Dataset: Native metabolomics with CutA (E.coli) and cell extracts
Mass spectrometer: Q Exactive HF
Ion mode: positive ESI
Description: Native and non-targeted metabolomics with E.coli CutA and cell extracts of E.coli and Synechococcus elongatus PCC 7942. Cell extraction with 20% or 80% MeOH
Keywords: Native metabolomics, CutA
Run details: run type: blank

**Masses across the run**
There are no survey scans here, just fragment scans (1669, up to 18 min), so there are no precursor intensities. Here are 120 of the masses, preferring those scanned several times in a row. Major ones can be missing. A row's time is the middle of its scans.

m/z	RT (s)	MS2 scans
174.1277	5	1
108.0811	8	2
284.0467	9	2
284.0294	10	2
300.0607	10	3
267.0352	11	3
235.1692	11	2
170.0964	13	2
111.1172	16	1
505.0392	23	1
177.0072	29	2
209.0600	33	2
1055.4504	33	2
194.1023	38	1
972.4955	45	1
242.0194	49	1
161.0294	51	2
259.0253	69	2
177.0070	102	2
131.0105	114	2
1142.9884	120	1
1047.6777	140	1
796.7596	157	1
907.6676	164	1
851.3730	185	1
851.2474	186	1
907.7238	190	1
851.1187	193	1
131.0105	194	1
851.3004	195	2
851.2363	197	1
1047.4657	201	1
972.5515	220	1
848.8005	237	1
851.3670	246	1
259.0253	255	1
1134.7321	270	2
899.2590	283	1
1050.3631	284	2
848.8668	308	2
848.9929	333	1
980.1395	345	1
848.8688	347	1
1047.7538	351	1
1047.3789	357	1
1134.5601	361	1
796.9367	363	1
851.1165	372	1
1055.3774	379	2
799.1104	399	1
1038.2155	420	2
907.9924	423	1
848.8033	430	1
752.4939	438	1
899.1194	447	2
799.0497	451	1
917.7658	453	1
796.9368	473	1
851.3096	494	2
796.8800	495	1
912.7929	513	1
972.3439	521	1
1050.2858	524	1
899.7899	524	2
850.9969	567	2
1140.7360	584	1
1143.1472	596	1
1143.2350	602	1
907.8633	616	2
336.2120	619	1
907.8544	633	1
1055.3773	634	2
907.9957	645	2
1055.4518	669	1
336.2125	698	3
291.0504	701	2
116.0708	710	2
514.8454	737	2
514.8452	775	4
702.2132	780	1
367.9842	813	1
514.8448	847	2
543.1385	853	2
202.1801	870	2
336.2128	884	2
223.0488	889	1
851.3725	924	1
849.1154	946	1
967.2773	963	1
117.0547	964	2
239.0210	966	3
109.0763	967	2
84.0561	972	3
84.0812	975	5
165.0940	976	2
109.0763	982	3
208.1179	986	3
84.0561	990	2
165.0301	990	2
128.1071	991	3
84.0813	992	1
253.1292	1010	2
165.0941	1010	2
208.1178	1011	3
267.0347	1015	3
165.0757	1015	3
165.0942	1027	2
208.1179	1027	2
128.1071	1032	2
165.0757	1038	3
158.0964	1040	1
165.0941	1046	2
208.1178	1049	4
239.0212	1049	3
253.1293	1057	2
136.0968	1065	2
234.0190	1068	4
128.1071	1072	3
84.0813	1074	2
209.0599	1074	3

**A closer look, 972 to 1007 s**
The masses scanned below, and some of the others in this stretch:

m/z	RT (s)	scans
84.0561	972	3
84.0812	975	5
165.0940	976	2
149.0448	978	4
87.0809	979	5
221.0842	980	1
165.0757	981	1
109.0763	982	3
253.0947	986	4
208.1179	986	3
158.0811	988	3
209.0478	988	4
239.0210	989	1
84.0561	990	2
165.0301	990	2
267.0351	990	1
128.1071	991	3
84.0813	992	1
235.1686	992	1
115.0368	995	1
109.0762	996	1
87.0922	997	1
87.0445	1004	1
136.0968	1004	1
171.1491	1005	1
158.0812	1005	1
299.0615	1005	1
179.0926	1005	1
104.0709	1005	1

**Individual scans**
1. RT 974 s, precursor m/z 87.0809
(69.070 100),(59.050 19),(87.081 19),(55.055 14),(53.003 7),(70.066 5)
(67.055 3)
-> C5H11O+; most likely C5H10O as [M+H]+. No structure assigned. Confidence 0.89.
Fragment ions: 87.081 precursor; 69.070 C5H9+ loss of H2O; 59.050 C3H7O+ loss of C2H4; 55.055 C4H7+ loss of CH4O
Ranked candidates for C5H10O [M+H]+: Pentanal, CCCCC=O 0.20; Cyclopentanol, OC1CCCC1 0.06; 1-Penten-3-ol, C=CC(O)CC 0.05; Tetrahydropyran, C1CCOCC1 0.05; not listed 0.64

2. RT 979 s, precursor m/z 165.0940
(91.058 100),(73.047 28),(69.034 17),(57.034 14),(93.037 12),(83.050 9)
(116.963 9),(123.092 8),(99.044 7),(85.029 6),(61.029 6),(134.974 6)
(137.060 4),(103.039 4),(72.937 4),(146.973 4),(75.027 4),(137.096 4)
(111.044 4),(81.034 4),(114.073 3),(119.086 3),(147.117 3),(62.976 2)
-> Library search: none. Candidate ion formulas, none certain: C7H17O2S+, score 0.38. By mass alone: 61.029 C2H5O2+.

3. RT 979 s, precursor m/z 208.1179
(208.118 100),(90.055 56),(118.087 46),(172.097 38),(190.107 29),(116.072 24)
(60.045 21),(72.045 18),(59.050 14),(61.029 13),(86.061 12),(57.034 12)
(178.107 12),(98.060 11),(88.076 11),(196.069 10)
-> Composition C8H18NO5+; not identified further. Confidence 1.00.
Fragment ions: 208.118 precursor; 190.107 C8H16NO4+ loss of H2O; 178.107 C7H16NO4+ loss of CH2O; 172.097 C8H14NO3+ loss of 2 H2O; 118.087 C5H12NO2+ loss of C3H6O3; 116.072 C5H10NO2+ loss of C3H8O3; 98.060 C5H8NO+; 90.055 C3H8NO2+ loss of C5H10O3; 88.076 C4H10NO+ loss of C4H8O4; 86.061 C4H8NO+ loss of C4H10O4; 72.045 C3H6NO+ loss of C5H12O4; 61.029 C2H5O2+ loss of C6H13NO3; 60.045 C2H6NO+ loss of C6H12O4; 59.050 C3H7O+ loss of C5H11NO4; 57.034 C3H5O+ loss of C5H13NO4

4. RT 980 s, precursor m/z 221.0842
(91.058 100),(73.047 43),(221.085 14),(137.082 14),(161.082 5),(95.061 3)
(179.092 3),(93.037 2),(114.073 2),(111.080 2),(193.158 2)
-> Reads as metal adduct ion. Confidence 0.97.

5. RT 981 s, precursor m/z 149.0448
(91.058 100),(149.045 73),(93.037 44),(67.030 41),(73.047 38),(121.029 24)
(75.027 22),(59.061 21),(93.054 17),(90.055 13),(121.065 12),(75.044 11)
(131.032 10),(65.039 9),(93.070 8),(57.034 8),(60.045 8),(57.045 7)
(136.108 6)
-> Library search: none. No confident formula. Neutral losses: C2H2O3 to 75.044. By mass alone: 93.054 C3H9O3+, 75.044 C3H7O2+, 67.030 C3H3N2+, 57.045 C2H5N2+, 57.034 C3H5O+.

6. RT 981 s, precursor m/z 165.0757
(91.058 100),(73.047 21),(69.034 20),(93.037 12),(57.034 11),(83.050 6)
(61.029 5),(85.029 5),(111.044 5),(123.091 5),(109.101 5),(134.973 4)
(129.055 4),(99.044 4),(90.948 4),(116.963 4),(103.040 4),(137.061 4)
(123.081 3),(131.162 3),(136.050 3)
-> C6H13O5+; most likely C6H12O5 as [M+H]+. No structure assigned. Some main peaks are unassigned, so the spectrum may be mixed.

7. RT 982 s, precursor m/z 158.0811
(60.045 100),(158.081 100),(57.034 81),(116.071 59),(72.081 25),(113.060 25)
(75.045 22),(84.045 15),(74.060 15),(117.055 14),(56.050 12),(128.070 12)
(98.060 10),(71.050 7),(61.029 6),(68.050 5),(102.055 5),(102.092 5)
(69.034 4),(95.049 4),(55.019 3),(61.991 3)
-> Composition C7H12NO3+; not identified further. Confidence 0.99.
Fragment ions: 158.081 precursor; 128.070 C6H10NO2+ loss of CH2O; 117.055 C5H9O3+ loss of C2H3N; 116.071 C5H10NO2+ loss of C2H2O; 113.060 C6H9O2+ loss of CH3NO; 102.092 C5H12NO+ loss of C2O2; 102.055 C4H8NO2+ loss of C3H4O; 98.060 C5H8NO+ loss of C2H4O2; 95.049 C6H7O+ loss of CH5NO2; 84.045 C4H6NO+ loss of C3H6O2; 75.045 C3H7O2+ loss of C4H5NO; 74.060 C3H8NO+ loss of C4H4O2; 72.081 C4H10N+ loss of C3H2O3; 71.050 C4H7O+ loss of C3H5NO2; 69.034 C4H5O+ loss of C3H7NO2; 68.050 C4H6N+ loss of C3H6O3; 61.029 C2H5O2+ loss of C5H7NO; 60.045 C2H6NO+ loss of C5H6O2; 57.034 C3H5O+ loss of C4H7NO2; 56.050 C3H6N+ loss of C4H6O3

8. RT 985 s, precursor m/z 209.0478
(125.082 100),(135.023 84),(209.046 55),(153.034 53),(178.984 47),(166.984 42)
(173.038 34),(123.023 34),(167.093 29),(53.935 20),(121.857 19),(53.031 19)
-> Reads as siloxane background ion. A better scan would help confirm this. Confidence 0.93.

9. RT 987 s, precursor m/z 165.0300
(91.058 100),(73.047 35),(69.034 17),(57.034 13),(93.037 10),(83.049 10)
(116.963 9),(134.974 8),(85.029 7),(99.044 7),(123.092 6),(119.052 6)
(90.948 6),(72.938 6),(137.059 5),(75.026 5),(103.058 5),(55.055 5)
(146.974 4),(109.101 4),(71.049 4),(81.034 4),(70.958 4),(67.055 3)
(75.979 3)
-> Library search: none. No confident formula. By mass alone: 85.029 C4H5O2+, 83.049 C5H7O+, 69.034 C4H5O+, 57.034 C3H5O+.

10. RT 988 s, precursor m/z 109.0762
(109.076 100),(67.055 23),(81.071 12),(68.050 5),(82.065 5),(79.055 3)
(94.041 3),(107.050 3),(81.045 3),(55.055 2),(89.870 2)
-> C6H9N2+; most likely C6H8N2 as [M+H]+. No structure assigned. Confidence 0.97. Likely class: Diazines.
Fragment ions: 109.076 precursor; 82.065 C5H8N+ loss of HCN; 81.045 C4H5N2+ loss of C2H4; 68.050 C4H6N+ loss of C2H3N; 67.055 C5H7+ loss of CH2N2; 55.055 C4H7+ loss of C2H2N2
Ranked candidates for C6H8N2 [M+H]+: 2,5-dimethylpyrazine, Cc1cnc(C)cn1 0.26; 2,6-dimethylpyrazine, Cc1cncc(C)n1 0.15; 2,3-dimethylpyrazine, Cc1nccnc1C 0.07; not listed 0.52

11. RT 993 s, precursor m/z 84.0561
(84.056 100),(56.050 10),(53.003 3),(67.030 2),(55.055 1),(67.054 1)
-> Best ion formula, uncertain: C3H6N3+.

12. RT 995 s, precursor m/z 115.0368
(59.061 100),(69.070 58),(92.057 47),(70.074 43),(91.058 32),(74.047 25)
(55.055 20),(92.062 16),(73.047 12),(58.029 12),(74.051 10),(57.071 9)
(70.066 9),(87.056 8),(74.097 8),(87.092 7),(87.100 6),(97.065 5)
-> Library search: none. No confident formula. By mass alone: 58.029 C2H4NO+.

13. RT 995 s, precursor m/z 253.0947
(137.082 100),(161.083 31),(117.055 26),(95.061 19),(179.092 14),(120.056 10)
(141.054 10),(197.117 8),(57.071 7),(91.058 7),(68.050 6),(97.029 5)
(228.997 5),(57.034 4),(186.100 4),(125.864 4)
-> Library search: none. No confident formula. By mass alone: 137.082 C6H9N4+, 120.056 C6H6N3+, 117.055 C5H9O3+, 97.029 C5H5O2+, 95.061 C5H7N2+, 57.071 C4H9+.

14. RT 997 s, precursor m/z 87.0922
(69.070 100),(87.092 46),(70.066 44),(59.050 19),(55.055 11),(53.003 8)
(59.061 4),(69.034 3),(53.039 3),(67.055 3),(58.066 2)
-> C4H11N2+; most likely C4H10N2 as [M+H]+. No structure assigned.

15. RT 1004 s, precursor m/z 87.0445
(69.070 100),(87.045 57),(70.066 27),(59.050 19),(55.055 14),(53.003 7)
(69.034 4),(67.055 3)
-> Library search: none. No confident formula. Neutral losses: CO to 59.050. By mass alone: 59.050 C3H7O+, 55.055 C4H7+.

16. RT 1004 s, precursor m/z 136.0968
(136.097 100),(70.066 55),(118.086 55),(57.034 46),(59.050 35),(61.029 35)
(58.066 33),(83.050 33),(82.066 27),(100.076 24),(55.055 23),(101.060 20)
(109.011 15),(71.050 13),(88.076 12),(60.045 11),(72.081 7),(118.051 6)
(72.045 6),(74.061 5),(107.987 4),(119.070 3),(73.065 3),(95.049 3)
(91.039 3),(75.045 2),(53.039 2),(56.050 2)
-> C5H14NO3+; most likely C5H13NO3 as [M+H]+. No structure assigned. Confidence 0.85. Likely class: Organooxygen compounds.
Fragment ions: 136.097 precursor; 119.070 C5H11O3+ loss of NH3; 118.086 C5H12NO2+ loss of H2O; 101.060 C5H9O2+ loss of H2O + NH3; 100.076 C5H10NO+ loss of 2 H2O; 91.039 C3H7O3+ loss of C2H7N; 88.076 C4H10NO+ loss of CH4O2; 83.050 C5H7O+ loss of 2 H2O + NH3; 82.066 C5H8N+ loss of 3 H2O; 75.045 C3H7O2+ loss of C2H7NO; 74.061 C3H8NO+ loss of C2H6O2; 73.065 C4H9O+ loss of CH5NO2; 72.081 C4H10N+ loss of CH2O2 + H2O; 72.045 C3H6NO+; 71.050 C4H7O+; 70.066 C4H8N+; 61.029 C2H5O2+ loss of C3H9NO; 60.045 C2H6NO+ loss of C3H8O2; 59.050 C3H7O+ loss of C2H7NO2; 58.066 C3H8N+ loss of C2H6O3; 57.034 C3H5O+; 55.055 C4H7+
Ranked candidates for C5H13NO3 [M+H]+: 4-aminopentane-1,2,3-triol, CC(N)C(O)C(O)CO 0.08; 3-aminopentane-1,2,4-triol, CC(O)C(N)C(O)CO 0.05; not listed 0.87

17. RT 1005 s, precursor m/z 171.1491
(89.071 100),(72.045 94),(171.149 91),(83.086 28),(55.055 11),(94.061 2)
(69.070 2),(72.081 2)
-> C9H19N2O+; most likely C9H18N2O as [M+H]+. No structure assigned. Confidence 0.90.
Fragment ions: 171.149 precursor; 89.071 C3H9N2O+ loss of C6H10; 83.086 C6H11+ loss of C3H8N2O; 72.045 C3H6NO+ loss of C6H13N; 55.055 C4H7+ loss of C5H12N2O
Ranked candidates for C9H18N2O [M+H]+: 3-Cyclohexyl-1,1-dimethylurea, CN(C)C(=O)NC1CCCCC1 0.28; not listed 0.72

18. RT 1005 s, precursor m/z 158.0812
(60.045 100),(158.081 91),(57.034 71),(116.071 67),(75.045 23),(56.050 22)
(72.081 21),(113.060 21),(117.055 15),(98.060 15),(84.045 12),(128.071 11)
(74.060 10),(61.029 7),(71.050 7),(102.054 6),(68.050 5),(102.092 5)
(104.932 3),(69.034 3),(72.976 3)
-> Composition C7H12NO3+; not identified further. Confidence 0.99.
Fragment ions: 158.081 precursor; 128.071 C6H10NO2+ loss of CH2O; 117.055 C5H9O3+ loss of C2H3N; 116.071 C5H10NO2+ loss of C2H2O; 113.060 C6H9O2+ loss of CH3NO; 102.092 C5H12NO+ loss of C2O2; 102.054 C4H8NO2+ loss of C3H4O; 98.060 C5H8NO+ loss of C2H4O2; 84.045 C4H6NO+ loss of C3H6O2; 75.045 C3H7O2+ loss of C4H5NO; 74.060 C3H8NO+ loss of C4H4O2; 72.081 C4H10N+ loss of C3H2O3; 71.050 C4H7O+ loss of C3H5NO2; 68.050 C4H6N+ loss of C3H6O3; 61.029 C2H5O2+ loss of C5H7NO; 60.045 C2H6NO+ loss of C5H6O2; 57.034 C3H5O+ loss of C4H7NO2; 56.050 C3H6N+ loss of C4H6O3

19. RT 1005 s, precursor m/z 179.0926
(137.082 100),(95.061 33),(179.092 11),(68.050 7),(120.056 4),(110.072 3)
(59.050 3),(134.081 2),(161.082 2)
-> Composition C8H11N4O+; not identified further. Confidence 1.00.
Fragment ions: 179.092 precursor; 137.082 C6H9N4+ loss of C2H2O; 95.061 C5H7N2+ loss of C3H4N2O; 68.050 C4H6N+ loss of C4H5N3O

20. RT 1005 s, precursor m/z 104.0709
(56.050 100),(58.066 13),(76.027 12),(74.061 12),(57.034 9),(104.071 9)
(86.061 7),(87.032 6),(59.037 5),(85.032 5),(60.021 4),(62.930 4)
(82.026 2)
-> C4H10NO2+; most likely C4H9NO2 as [M+H]+. No structure assigned. Confidence 0.86.
Fragment ions: 104.071 precursor; 86.061 C4H8NO+ loss of H2O; 74.061 C3H8NO+ loss of CH2O; 58.066 C3H8N+ loss of CH2O2; 57.034 C3H5O+ loss of CH5NO; 56.050 C3H6N+ loss of CH4O2

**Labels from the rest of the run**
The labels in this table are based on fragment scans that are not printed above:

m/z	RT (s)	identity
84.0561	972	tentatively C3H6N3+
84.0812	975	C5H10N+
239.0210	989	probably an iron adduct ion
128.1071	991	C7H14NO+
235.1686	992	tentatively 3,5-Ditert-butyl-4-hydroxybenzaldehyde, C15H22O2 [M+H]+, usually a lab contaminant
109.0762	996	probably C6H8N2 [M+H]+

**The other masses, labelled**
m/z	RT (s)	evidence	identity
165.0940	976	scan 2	not assigned
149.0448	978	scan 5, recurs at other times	not assigned (perhaps background, or a peak's tail)
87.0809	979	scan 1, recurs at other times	probably C5H10O [M+H]+ (perhaps background, or a peak's tail)
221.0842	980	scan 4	probably a metal adduct ion
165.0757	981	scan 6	probably C6H12O5 [M+H]+ (the spectrum may be mixed)
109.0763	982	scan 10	probably C6H8N2 [M+H]+
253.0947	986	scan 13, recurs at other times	not assigned (perhaps background, or a peak's tail)
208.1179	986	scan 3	C8H18NO5+
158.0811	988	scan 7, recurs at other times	C7H12NO3+ (perhaps background, or a peak's tail)
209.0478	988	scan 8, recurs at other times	probably a siloxane background ion (perhaps background, or a peak's tail)
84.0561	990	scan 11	tentatively C3H6N3+
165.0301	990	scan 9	not assigned
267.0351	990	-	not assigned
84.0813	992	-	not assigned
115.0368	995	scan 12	not assigned
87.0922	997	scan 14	probably C4H10N2 [M+H]+
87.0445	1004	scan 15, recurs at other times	not assigned (perhaps background, or a peak's tail)
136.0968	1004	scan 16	probably C5H13NO3 [M+H]+
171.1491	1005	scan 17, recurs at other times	probably C9H18N2O [M+H]+ (perhaps background, or a peak's tail)
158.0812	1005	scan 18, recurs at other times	C7H12NO3+ (perhaps background, or a peak's tail)
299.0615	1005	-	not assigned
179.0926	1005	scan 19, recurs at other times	C8H11N4O+ (perhaps background, or a peak's tail)
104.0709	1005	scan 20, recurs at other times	probably C4H9NO2 [M+H]+ (perhaps background, or a peak's tail)